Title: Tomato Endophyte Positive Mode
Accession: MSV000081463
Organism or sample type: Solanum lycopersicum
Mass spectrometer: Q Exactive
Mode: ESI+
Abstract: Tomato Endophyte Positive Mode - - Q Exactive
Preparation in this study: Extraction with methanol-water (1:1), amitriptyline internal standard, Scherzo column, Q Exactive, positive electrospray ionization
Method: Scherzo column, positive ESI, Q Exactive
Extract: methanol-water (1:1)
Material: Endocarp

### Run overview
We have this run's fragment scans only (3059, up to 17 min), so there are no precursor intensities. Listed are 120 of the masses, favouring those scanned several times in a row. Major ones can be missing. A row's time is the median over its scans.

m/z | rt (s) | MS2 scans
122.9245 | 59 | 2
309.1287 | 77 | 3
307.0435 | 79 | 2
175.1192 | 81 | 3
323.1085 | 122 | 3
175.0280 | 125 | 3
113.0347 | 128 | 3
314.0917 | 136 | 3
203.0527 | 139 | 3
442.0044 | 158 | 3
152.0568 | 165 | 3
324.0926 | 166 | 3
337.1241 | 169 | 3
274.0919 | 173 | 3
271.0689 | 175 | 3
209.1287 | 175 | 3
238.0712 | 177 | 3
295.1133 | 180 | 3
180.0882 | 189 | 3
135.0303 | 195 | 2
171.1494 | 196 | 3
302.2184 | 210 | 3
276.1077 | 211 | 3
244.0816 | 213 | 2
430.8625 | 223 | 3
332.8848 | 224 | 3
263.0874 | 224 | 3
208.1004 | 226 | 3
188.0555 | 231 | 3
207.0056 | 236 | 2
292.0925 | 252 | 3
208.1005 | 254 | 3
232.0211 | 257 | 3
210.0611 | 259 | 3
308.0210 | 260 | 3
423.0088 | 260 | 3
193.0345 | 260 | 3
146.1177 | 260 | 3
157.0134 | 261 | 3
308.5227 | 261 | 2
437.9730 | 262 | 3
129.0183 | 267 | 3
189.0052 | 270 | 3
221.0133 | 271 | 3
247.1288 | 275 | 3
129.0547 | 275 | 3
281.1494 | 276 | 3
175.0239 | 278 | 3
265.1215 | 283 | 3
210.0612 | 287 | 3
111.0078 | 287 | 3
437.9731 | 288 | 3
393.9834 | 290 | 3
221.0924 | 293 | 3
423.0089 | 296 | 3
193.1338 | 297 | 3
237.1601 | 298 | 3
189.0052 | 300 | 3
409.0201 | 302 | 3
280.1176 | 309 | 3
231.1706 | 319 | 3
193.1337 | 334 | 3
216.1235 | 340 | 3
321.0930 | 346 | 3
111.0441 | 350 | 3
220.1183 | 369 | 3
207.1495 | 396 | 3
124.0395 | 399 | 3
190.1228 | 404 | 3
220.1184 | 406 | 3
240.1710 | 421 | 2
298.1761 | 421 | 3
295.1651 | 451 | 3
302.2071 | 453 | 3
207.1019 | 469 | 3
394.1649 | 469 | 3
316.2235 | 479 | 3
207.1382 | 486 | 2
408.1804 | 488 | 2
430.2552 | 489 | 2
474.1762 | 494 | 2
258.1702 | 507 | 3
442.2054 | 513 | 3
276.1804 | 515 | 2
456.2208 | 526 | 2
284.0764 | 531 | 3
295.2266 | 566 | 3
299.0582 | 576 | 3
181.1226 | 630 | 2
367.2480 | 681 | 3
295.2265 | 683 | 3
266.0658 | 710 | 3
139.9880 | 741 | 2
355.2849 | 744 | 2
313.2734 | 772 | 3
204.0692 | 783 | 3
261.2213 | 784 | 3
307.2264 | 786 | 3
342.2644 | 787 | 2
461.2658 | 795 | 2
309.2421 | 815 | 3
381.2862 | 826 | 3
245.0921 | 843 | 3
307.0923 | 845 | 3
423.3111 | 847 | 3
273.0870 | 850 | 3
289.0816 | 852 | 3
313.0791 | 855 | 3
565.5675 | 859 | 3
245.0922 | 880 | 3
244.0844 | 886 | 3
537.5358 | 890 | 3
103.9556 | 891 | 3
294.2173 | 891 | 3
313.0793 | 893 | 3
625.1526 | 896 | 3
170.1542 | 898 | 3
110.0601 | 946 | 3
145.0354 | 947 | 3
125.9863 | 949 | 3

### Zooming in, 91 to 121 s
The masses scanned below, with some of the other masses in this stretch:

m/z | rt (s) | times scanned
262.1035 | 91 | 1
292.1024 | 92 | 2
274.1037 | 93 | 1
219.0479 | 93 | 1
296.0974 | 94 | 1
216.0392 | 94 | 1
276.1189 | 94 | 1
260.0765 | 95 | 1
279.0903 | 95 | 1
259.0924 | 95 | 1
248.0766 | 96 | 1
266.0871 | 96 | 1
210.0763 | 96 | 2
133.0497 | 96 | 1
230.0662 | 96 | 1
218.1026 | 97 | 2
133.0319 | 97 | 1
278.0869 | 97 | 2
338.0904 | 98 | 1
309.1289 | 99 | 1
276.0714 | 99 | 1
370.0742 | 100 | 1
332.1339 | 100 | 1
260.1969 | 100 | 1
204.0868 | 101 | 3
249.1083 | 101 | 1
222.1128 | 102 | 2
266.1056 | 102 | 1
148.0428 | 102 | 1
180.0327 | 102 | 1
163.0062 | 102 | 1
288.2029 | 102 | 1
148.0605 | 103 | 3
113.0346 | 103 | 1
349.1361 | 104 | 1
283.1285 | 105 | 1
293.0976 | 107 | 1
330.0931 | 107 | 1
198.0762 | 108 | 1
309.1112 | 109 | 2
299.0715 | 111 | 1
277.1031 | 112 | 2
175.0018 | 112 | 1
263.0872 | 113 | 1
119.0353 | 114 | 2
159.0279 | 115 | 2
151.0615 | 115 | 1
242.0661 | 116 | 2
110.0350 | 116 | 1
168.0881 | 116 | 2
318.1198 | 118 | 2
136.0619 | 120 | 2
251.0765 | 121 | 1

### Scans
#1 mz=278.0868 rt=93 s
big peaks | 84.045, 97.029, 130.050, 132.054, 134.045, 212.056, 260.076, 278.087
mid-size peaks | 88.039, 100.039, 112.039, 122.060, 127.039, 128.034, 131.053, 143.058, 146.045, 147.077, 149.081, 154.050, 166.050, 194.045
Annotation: The ion is C10H16NO8+. Estimated probability 0.98.
Assigned peaks:
- 84.045: C4H6NO+
- 88.039: C3H6NO2+
- 97.029: C5H5O2+
- 100.039: C4H6NO2+
- 112.039: C5H6NO2+
- 122.060: C7H8NO+
- 127.039: C6H7O3+
- 128.034: C5H6NO3+
- 130.050: C5H8NO3+
- 134.045: C4H8NO4+
- 146.045: C5H8NO4+
- 149.081: C6H13O4+
- 154.050: C7H8NO3+
- 166.050: C8H8NO3+
- 194.045: C9H8NO4+
- 212.056: C9H10NO5+
- 260.076: C10H14NO7+ (H2O lost)
- 278.087: C10H16NO8+ (precursor)

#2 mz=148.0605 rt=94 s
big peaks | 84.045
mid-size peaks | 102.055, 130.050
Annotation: Putatively glutamic acid (C5H9NO4, [M+H]+): C(=O)(O)C(N)CCC(=O)O.
Assigned peaks:
- 84.045: C4H6NO+ (CH2O2 + H2O lost)
- 102.055: C4H8NO2+ (CH2O2 lost)
- 130.050: C5H8NO3+ (H2O lost)

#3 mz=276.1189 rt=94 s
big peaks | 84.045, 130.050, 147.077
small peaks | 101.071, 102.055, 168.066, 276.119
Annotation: Neutral formula C10H17N3O6 ([M+H]+); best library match gamma-Glutamylglutamine, SMILES NC(=O)CCC(NC(=O)CCC(N)C(=O)O)C(=O)O. Could also be Glu-Gln (NC(=O)CCC(NC(=O)C(N)CCC(=O)O)C(=O)O).
Assigned peaks:
- 84.045: C4H6NO+
- 101.071: C4H9N2O+
- 102.055: C4H8NO2+
- 130.050: C5H8NO3+
- 147.077: C5H11N2O3+
- 168.066: C8H10NO3+
- 276.119: C10H18N3O6+ (precursor)

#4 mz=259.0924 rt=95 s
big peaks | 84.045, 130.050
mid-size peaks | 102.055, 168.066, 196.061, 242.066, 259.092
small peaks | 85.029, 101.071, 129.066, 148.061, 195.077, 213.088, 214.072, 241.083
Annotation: Elutes with scan 3, and the two masses fit one molecule, C10H17N3O6, as [M+H]+ there and [M+H-NH3]+ here. The ion is then C10H15N2O6+.
Assigned peaks:
- 84.045: C4H6NO+
- 85.029: C4H5O2+
- 101.071: C4H9N2O+
- 102.055: C4H8NO2+
- 129.066: C5H9N2O2+
- 130.050: C5H8NO3+
- 148.061: C5H10NO4+
- 168.066: C8H10NO3+ (C2H5NO3 lost)
- 195.077: C9H11N2O3+ (CH2O2 + H2O lost)
- 196.061: C9H10NO4+ (CH5NO2 lost)
- 213.088: C9H13N2O4+ (CH2O2 lost)
- 214.072: C9H12NO5+ (CH3NO lost)
- 241.083: C10H13N2O5+ (H2O lost)
- 242.066: C10H12NO6+ (NH3 lost)
- 259.092: C10H15N2O6+ (precursor)

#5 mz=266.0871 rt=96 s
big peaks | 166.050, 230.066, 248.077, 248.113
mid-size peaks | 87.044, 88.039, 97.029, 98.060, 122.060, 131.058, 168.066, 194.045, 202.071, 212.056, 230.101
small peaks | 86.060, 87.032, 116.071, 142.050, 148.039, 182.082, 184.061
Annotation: Likely formula C9H15NO8 ([M+H]+, ion C9H16NO8+). Estimated probability 0.93.
Candidates for C9H15NO8 [M+H]+, with the chance of each:
- O=C(O)CC(NCC(=O)C(O)C(O)CO)C(=O)O (in silico) 12%
- other 88%
Assigned peaks:
- 86.060: C4H8NO+
- 87.044: C4H7O2+
- 88.039: C3H6NO2+
- 97.029: C5H5O2+
- 98.060: C5H8NO+
- 116.071: C5H10NO2+
- 122.060: C7H8NO+
- 142.050: C6H8NO3+
- 148.039: C8H6NO2+
- 166.050: C8H8NO3+
- 168.066: C8H10NO3+
- 184.061: C8H10NO4+
- 194.045: C9H8NO4+
- 202.071: C8H12NO5+ (CH2O2 + H2O lost)
- 212.056: C9H10NO5+ (3 H2O lost)
- 230.066: C9H12NO6+ (2 H2O lost)
- 248.077: C9H14NO7+ (H2O lost)

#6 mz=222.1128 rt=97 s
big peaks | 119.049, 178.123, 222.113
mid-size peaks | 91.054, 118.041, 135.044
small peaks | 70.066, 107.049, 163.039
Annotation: The ion is C12H16NO3+. Estimated probability 1.00.
Assigned peaks:
- 70.066: C4H8N+
- 91.054: C7H7+
- 107.049: C7H7O+
- 118.041: C8H6O+•
- 119.049: C8H7O+
- 135.044: C8H7O2+ (C4H9NO lost)
- 163.039: C9H7O3+ (C3H9N lost)
- 178.123: C11H16NO+ (CO2 lost)
- 222.113: C12H16NO3+ (precursor)

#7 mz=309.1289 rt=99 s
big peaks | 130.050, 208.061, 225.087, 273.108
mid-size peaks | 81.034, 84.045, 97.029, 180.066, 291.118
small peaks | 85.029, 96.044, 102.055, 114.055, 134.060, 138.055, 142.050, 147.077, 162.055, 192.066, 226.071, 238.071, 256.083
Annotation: Likely formula C11H20N2O8 ([M+H]+, ion C11H21N2O8+). Estimated probability 0.97.
Candidates for C11H20N2O8 [M+H]+, with the chance of each:
- NC(=O)CCC(NCC(=O)C(O)C(O)C(O)CO)C(=O)O 45%
- NC(=O)CCC(NC(C=O)C(O)C(O)C(O)CO)C(=O)O (in silico) 3%
- other 52%
Assigned peaks:
- 81.034: C5H5O+
- 84.045: C4H6NO+
- 85.029: C4H5O2+
- 96.044: C5H6NO+
- 97.029: C5H5O2+
- 102.055: C4H8NO2+
- 114.055: C5H8NO2+
- 130.050: C5H8NO3+
- 134.060: C8H8NO+
- 138.055: C7H8NO2+
- 142.050: C6H8NO3+
- 147.077: C5H11N2O3+
- 162.055: C9H8NO2+
- 180.066: C9H10NO3+
- 192.066: C10H10NO3+
- 208.061: C10H10NO4+
- 225.087: C10H13N2O4+
- 226.071: C10H12NO5+
- 238.071: C11H12NO5+
- 256.083: C11H14NO6+ (2 H2O + NH3 lost)
- 273.108: C11H17N2O6+ (2 H2O lost)
- 291.118: C11H19N2O7+ (H2O lost)

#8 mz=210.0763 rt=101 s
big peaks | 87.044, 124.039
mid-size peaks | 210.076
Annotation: The ion is C10H12NO4+. Estimated probability 1.00.
Assigned peaks:
- 87.044: C4H7O2+
- 124.039: C6H6NO2+ (C4H6O2 lost)
- 210.076: C10H12NO4+ (precursor)

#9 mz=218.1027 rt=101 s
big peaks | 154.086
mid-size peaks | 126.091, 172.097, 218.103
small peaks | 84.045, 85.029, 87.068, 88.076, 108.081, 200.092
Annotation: Level 3: related to the [M+H]+ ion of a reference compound, CC(NC(CCC(=O)O)C(=O)O)C(=O)O, with +CH2 -O (-1.9793 Da). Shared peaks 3, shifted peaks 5. So [M+H]+ of C9H15NO5. Treat the relationship as a lead only.
Assigned peaks:
- 84.045: C4H6NO+
- 85.029: C4H5O2+
- 88.076: C4H10NO+
- 108.081: C7H10N+
- 126.091: C7H12NO+ (C2H4O4 lost)
- 154.086: C8H12NO2+ (CH2O2 + H2O lost)
- 172.097: C8H14NO3+ (CH2O2 lost)
- 200.092: C9H14NO4+ (H2O lost)
- 218.103: C9H16NO5+ (precursor)

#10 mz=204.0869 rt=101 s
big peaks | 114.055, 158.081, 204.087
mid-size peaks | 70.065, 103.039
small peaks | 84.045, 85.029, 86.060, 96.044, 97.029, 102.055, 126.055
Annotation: The ion is C8H14NO5+. Estimated probability 1.00.
Assigned peaks:
- 70.065: C4H8N+
- 84.045: C4H6NO+
- 85.029: C4H5O2+
- 86.060: C4H8NO+
- 96.044: C5H6NO+
- 97.029: C5H5O2+
- 102.055: C4H8NO2+
- 103.039: C4H7O3+
- 114.055: C5H8NO2+ (C3H6O3 lost)
- 126.055: C6H8NO2+ (C2H6O3 lost)
- 158.081: C7H12NO3+ (CH2O2 lost)
- 204.087: C8H14NO5+ (precursor)

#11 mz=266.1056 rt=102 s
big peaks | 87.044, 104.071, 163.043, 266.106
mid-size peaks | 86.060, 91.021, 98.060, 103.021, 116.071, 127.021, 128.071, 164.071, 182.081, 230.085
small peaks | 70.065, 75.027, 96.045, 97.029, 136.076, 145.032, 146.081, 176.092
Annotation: Likely formula C10H19NO5S ([M+H]+, ion C10H20NO5S+). Estimated probability 0.88.
Assigned peaks:
- 70.065: C4H8N+
- 75.027: C3H7S+
- 86.060: C4H8NO+
- 87.044: C4H7O2+
- 91.021: C3H7OS+
- 96.045: C5H6NO+
- 97.029: C5H5O2+
- 98.060: C5H8NO+
- 103.021: C4H7OS+
- 104.071: C4H10NO2+
- 116.071: C5H10NO2+
- 127.021: C6H7OS+
- 128.071: C6H10NO2+
- 136.076: C8H10NO+
- 145.032: C6H9O2S+
- 146.081: C6H12NO3+
- 163.043: C6H11O3S+
- 164.071: C9H10NO2+
- 176.092: C7H14NO4+ (C3H6OS lost)
- 182.081: C9H12NO3+
- 230.085: C10H16NO3S+ (2 H2O lost)
- 266.106: C10H20NO5S+ (precursor)

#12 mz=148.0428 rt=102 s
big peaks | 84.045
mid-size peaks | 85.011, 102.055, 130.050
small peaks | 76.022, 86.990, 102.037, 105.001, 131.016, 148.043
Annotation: The ion is C5H10NO2S+. Estimated probability 0.98. Class: Carboxylic acids and derivatives.
Assigned peaks:
- 76.022: C2H6NS+ (C3H4O2 lost)
- 84.045: C4H6NO+ (CH4OS lost)
- 85.011: C4H5S+ (CH5NO2 lost)
- 86.990: C3H3OS+ (C2H7NO lost)
- 102.037: C4H8NS+ (CH2O2 lost)
- 102.055: C4H8NO2+ (CH2S lost)
- 105.001: C3H5O2S+ (C2H5N lost)
- 131.016: C5H7O2S+ (NH3 lost)
- 148.043: C5H10NO2S+ (precursor)

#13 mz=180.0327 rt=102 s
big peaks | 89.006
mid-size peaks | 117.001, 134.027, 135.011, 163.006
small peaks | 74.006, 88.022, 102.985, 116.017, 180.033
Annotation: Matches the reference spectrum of S-carboxymethyl-l-cysteine. Formula C5H9NO4S, ion [M+H]+, structure NC(CSCC(=O)O)C(=O)O.
Assigned peaks:
- 74.006: C2H4NS+
- 88.022: C3H6NS+ (C2H4O4 lost)
- 89.006: C3H5OS+ (C2H5NO3 lost)
- 102.985: C3H3O2S+ (C2H7NO2 lost)
- 116.017: C4H6NOS+ (CH2O2 + H2O lost)
- 117.001: C4H5O2S+ (CH5NO2 lost)
- 134.027: C4H8NO2S+ (CH2O2 lost)
- 135.011: C4H7O3S+ (CH3NO lost)
- 163.006: C5H7O4S+ (NH3 lost)
- 180.033: C5H10NO4S+ (precursor)

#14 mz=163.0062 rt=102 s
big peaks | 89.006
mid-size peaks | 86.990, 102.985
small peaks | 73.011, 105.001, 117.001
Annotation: Elutes with scan 13, and together they fit one molecule, C5H9NO4S, as [M+H]+ there and [M+H-NH3]+ here. The ion is then C5H7O4S+.
Assigned peaks:
- 73.011: C3H5S+ (C2H2O4 lost)
- 86.990: C3H3OS+ (C2H4O3 lost)
- 89.006: C3H5OS+ (C2H2O3 lost)
- 102.985: C3H3O2S+ (C2H4O2 lost)
- 105.001: C3H5O2S+ (C2H2O2 lost)
- 117.001: C4H5O2S+ (CH2O2 lost)

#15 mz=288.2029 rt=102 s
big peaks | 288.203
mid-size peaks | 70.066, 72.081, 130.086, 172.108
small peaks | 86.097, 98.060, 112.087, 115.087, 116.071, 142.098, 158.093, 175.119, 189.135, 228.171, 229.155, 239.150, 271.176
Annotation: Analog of Valylarginine (CC(C)C(N)C(=O)NC(CCCN=C(N)N)C(=O)O); mass difference +14.0157, +CH2. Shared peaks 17, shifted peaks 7. That gives C12H25N5O3 ([M+H]+). Likely change: one more CH2 (methylated form or homolog). The scaffold is a hypothesis.
Assigned peaks:
- 70.066: C4H8N+
- 72.081: C4H10N+
- 86.097: C5H12N+
- 98.060: C5H8NO+
- 112.087: C5H10N3+
- 115.087: C5H11N2O+
- 116.071: C5H10NO2+
- 130.086: C6H12NO2+
- 142.098: C6H12N3O+
- 158.093: C6H12N3O2+
- 172.108: C7H14N3O2+
- 175.119: C6H15N4O2+
- 189.135: C7H17N4O2+ (C5H9NO lost)
- 228.171: C11H22N3O2+ (CH4N2O lost)
- 229.155: C11H21N2O3+ (CH5N3 lost)
- 239.150: C11H19N4O2+
- 271.176: C12H23N4O3+ (NH3 lost)
- 288.203: C12H26N5O3+ (precursor)

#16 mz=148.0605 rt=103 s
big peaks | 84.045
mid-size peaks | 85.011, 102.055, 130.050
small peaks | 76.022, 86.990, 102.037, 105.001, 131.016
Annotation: [M+H]+, C5H9NO4, NC(CCC(=O)O)C(=O)O, glutamic acid [level 2] The spectrum does not separate it from 3-hydroxypropionyl glycine (O=C(O)CNC(=O)CCO).
Assigned peaks:
- 84.045: C4H6NO+ (CH2O2 + H2O lost)
- 102.055: C4H8NO2+ (CH2O2 lost)
- 130.050: C5H8NO3+ (H2O lost)

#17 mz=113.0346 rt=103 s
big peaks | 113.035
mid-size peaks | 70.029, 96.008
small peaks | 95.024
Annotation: Likely Uracil, O=c1cc[nH]c(=O)[nH]1 (C4H4N2O2, [M+H]+). Estimated probability 0.80.
Candidates for C4H4N2O2 [M+H]+, with the chance of each:
- Uracil, O=c1cc[nH]c(=O)[nH]1 80%
- other 20%
Assigned peaks:
- 70.029: C3H4NO+ (HNCO lost)
- 95.024: C4H3N2O+ (H2O lost)
- 96.008: C4H2NO2+ (NH3 lost)
- 113.035: C4H5N2O2+ (precursor)

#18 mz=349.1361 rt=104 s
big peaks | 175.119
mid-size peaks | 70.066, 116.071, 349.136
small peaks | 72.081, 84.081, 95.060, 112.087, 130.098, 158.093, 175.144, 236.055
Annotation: Likely formula C12H20N4O8 ([M+H]+, ion C12H21N4O8+). Estimated probability 0.99.
Candidates for C12H20N4O8 [M+H]+, with the chance of each:
- N=C(N)NCCCC(NC(=O)C(O)(CC(=O)O)CC(=O)O)C(=O)O 17%
- NC(N)=NCCCC(N)C(=O)OC(=O)CC(O)(CC(=O)O)C(=O)O 4%
- N2-(2-Carboxymethyl-2-hydroxysuccinoyl)arginine, COC(=O)C(O)(CC(=O)O)C(=O)NC(CCCNC(=N)N)C(=O)O 3%
- other 76%
Assigned peaks:
- 70.066: C4H8N+
- 72.081: C4H10N+
- 84.081: C5H10N+
- 95.060: C5H7N2+
- 112.087: C5H10N3+
- 116.071: C5H10NO2+
- 130.098: C5H12N3O+
- 158.093: C6H12N3O2+
- 175.119: C6H15N4O2+
- 175.144: C8H19N2O2+
- 236.055: C11H10NO5+
- 349.136: C12H21N4O8+ (precursor)

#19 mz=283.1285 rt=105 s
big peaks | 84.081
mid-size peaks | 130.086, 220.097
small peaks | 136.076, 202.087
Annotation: Likely formula C13H18N2O5 ([M+H]+, ion C13H19N2O5+). Estimated probability 0.96.
Assigned peaks:
- 84.081: C5H10N+
- 130.086: C6H12NO2+
- 136.076: C8H10NO+
- 202.087: C12H12NO2+
- 220.097: C12H14NO3+ (CH5NO2 lost)

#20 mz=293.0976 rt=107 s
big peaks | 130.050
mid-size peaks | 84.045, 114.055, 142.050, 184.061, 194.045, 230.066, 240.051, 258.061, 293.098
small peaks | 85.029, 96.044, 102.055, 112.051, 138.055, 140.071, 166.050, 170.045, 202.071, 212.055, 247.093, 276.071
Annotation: Likely formula C10H16N2O8 ([M+H]+, ion C10H17N2O8+). Estimated probability 0.99.
Assigned peaks:
- 84.045: C4H6NO+
- 85.029: C4H5O2+
- 96.044: C5H6NO+
- 102.055: C4H8NO2+
- 114.055: C5H8NO2+
- 130.050: C5H8NO3+
- 138.055: C7H8NO2+
- 140.071: C7H10NO2+
- 142.050: C6H8NO3+
- 166.050: C8H8NO3+
- 170.045: C7H8NO4+
- 184.061: C8H10NO4+
- 194.045: C9H8NO4+
- 202.071: C8H12NO5+ (C2H5NO3 lost)
- 212.055: C9H10NO5+
- 230.066: C9H12NO6+ (CH5NO2 lost)
- 240.051: C10H10NO6+ (2 H2O + NH3 lost)
- 247.093: C9H15N2O6+ (CH2O2 lost)
- 258.061: C10H12NO7+ (H2O + NH3 lost)
- 276.071: C10H14NO8+ (NH3 lost)
- 293.098: C10H17N2O8+ (precursor)

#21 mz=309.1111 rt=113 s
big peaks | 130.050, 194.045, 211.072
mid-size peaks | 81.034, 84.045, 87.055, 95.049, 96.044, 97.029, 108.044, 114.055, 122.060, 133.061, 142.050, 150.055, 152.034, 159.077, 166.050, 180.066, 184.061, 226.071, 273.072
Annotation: Low-mass fragments fit 159.077 C6H11N2O3+, 142.050 C6H8NO3+, 130.050 C5H8NO3+, 122.060 C7H8NO+, 114.055 C5H8NO2+, 108.044 C6H6NO+, 97.029 C5H5O2+, 96.044 C5H6NO+, 95.049 C6H7O+, 87.055 C3H7N2O+, 84.045 C4H6NO+, 81.034 C5H5O+. Often a marker: 84.045 (glutamate or glutamine fragment); isomers are possible. Formula candidates: C11H21N2O6S+ 0.14. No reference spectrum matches.

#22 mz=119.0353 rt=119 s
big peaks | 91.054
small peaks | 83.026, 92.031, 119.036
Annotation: Best ion formula, uncertain: C5H3N4+. Another ion of the same compound would help confirm this. Some main peaks are unassigned, so the spectrum may be mixed.

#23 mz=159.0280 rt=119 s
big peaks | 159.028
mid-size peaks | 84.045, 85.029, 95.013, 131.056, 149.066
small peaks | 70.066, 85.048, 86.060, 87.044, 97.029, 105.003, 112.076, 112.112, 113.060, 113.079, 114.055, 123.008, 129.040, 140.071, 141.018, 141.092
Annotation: Likely inorganic or metal-containing ion. A better scan would help confirm this. Estimated probability 0.78.

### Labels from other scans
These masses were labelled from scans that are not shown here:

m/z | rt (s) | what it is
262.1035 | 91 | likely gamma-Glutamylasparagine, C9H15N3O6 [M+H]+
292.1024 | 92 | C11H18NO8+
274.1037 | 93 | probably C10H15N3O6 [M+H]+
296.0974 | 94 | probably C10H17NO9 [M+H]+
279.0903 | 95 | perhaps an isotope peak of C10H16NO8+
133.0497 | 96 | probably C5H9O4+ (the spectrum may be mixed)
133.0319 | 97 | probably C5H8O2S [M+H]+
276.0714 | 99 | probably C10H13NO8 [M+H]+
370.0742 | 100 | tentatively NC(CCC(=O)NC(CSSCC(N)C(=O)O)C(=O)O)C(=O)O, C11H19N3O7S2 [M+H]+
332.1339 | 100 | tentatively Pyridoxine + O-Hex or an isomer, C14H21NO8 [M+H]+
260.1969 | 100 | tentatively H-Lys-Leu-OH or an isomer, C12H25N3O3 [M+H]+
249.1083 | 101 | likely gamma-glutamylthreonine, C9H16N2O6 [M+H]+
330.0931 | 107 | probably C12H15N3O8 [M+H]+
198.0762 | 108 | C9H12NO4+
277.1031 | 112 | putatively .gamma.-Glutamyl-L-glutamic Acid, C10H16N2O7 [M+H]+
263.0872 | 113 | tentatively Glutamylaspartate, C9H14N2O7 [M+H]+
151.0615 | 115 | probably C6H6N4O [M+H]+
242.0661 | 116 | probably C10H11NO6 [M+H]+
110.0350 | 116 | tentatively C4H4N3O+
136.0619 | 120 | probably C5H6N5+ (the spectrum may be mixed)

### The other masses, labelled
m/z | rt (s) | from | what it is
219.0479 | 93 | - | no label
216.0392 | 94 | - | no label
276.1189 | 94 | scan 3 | putatively gamma-Glutamylglutamine or an isomer, C10H17N3O6 [M+H]+
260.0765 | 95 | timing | probably [M+H-2H2O]+ of the molecule that gives 296.0974 (C10H17NO9)
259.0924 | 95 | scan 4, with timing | probably [M+H-NH3]+ of the molecule that gives 276.1189 (putatively gamma-Glutamylglutamine or an isomer)
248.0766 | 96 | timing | probably [M+H-H2O]+ of the molecule that gives 266.0871 (C9H15NO8)
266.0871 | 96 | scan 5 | probably C9H15NO8 [M+H]+
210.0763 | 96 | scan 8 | C10H12NO4+
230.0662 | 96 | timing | probably [M+H-2H2O]+ of the molecule that gives 266.0871 (C9H15NO8)
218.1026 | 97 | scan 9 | probably C9H15NO5 [M+H]+
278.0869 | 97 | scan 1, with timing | probably [M+H-H2O]+ of the molecule that gives 296.0974 (C10H17NO9)
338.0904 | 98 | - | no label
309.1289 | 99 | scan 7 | probably C11H20N2O8 [M+H]+
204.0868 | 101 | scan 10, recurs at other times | C8H14NO5+ (perhaps background, or a peak's tail)
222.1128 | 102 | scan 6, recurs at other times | C12H16NO3+ (perhaps background, or a peak's tail)
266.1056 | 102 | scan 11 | probably C10H19NO5S [M+H]+
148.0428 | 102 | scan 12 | C5H10NO2S+
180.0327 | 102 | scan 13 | putatively S-carboxymethyl-l-cysteine, C5H9NO4S [M+H]+
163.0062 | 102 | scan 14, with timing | probably [M+H-NH3]+ of the molecule that gives 180.0327 (putatively S-carboxymethyl-l-cysteine)
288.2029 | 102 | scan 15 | probably C12H25N5O3 [M+H]+
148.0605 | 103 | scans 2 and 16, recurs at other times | putatively glutamic acid, C5H9NO4 [M+H]+ (perhaps background, or a peak's tail)
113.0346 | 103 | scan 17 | likely Uracil, C4H4N2O2 [M+H]+
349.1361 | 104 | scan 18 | probably C12H20N4O8 [M+H]+
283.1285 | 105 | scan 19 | probably C13H18N2O5 [M+H]+
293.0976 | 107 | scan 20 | probably C10H16N2O8 [M+H]+
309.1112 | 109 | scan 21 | no label
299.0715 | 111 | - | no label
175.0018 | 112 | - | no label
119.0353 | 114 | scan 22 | tentatively C5H3N4+ (the spectrum may be mixed)
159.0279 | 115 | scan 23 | probably an inorganic or metal-containing ion
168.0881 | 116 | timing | probably [M+NH4]+ of the molecule that gives 151.0615 (C6H6N4O)
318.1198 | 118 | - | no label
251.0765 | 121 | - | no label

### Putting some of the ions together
- At 94 s, 3 masses probably come from one molecule, C10H17NO9: 296.0974 [M+H]+, 278.0869 [M+H-H2O]+ and 260.0765 [M+H-2H2O]+.
- At 94 s, 2 masses probably come from one molecule, putatively gamma-Glutamylglutamine or an isomer (C10H17N3O6): 276.1189 [M+H]+ and 259.0924 [M+H-NH3]+.
- At 96 s, 3 masses probably come from one molecule, C9H15NO8: 266.0871 [M+H]+, 248.0766 [M+H-H2O]+ and 230.0662 [M+H-2H2O]+.
- At 102 s, 2 masses probably come from one molecule, putatively S-carboxymethyl-l-cysteine (C5H9NO4S): 180.0327 [M+H]+ and 163.0062 [M+H-NH3]+.
- At 115 s, 2 masses probably come from one molecule, C6H6N4O: 151.0615 [M+H]+ and 168.0881 [M+NH4]+.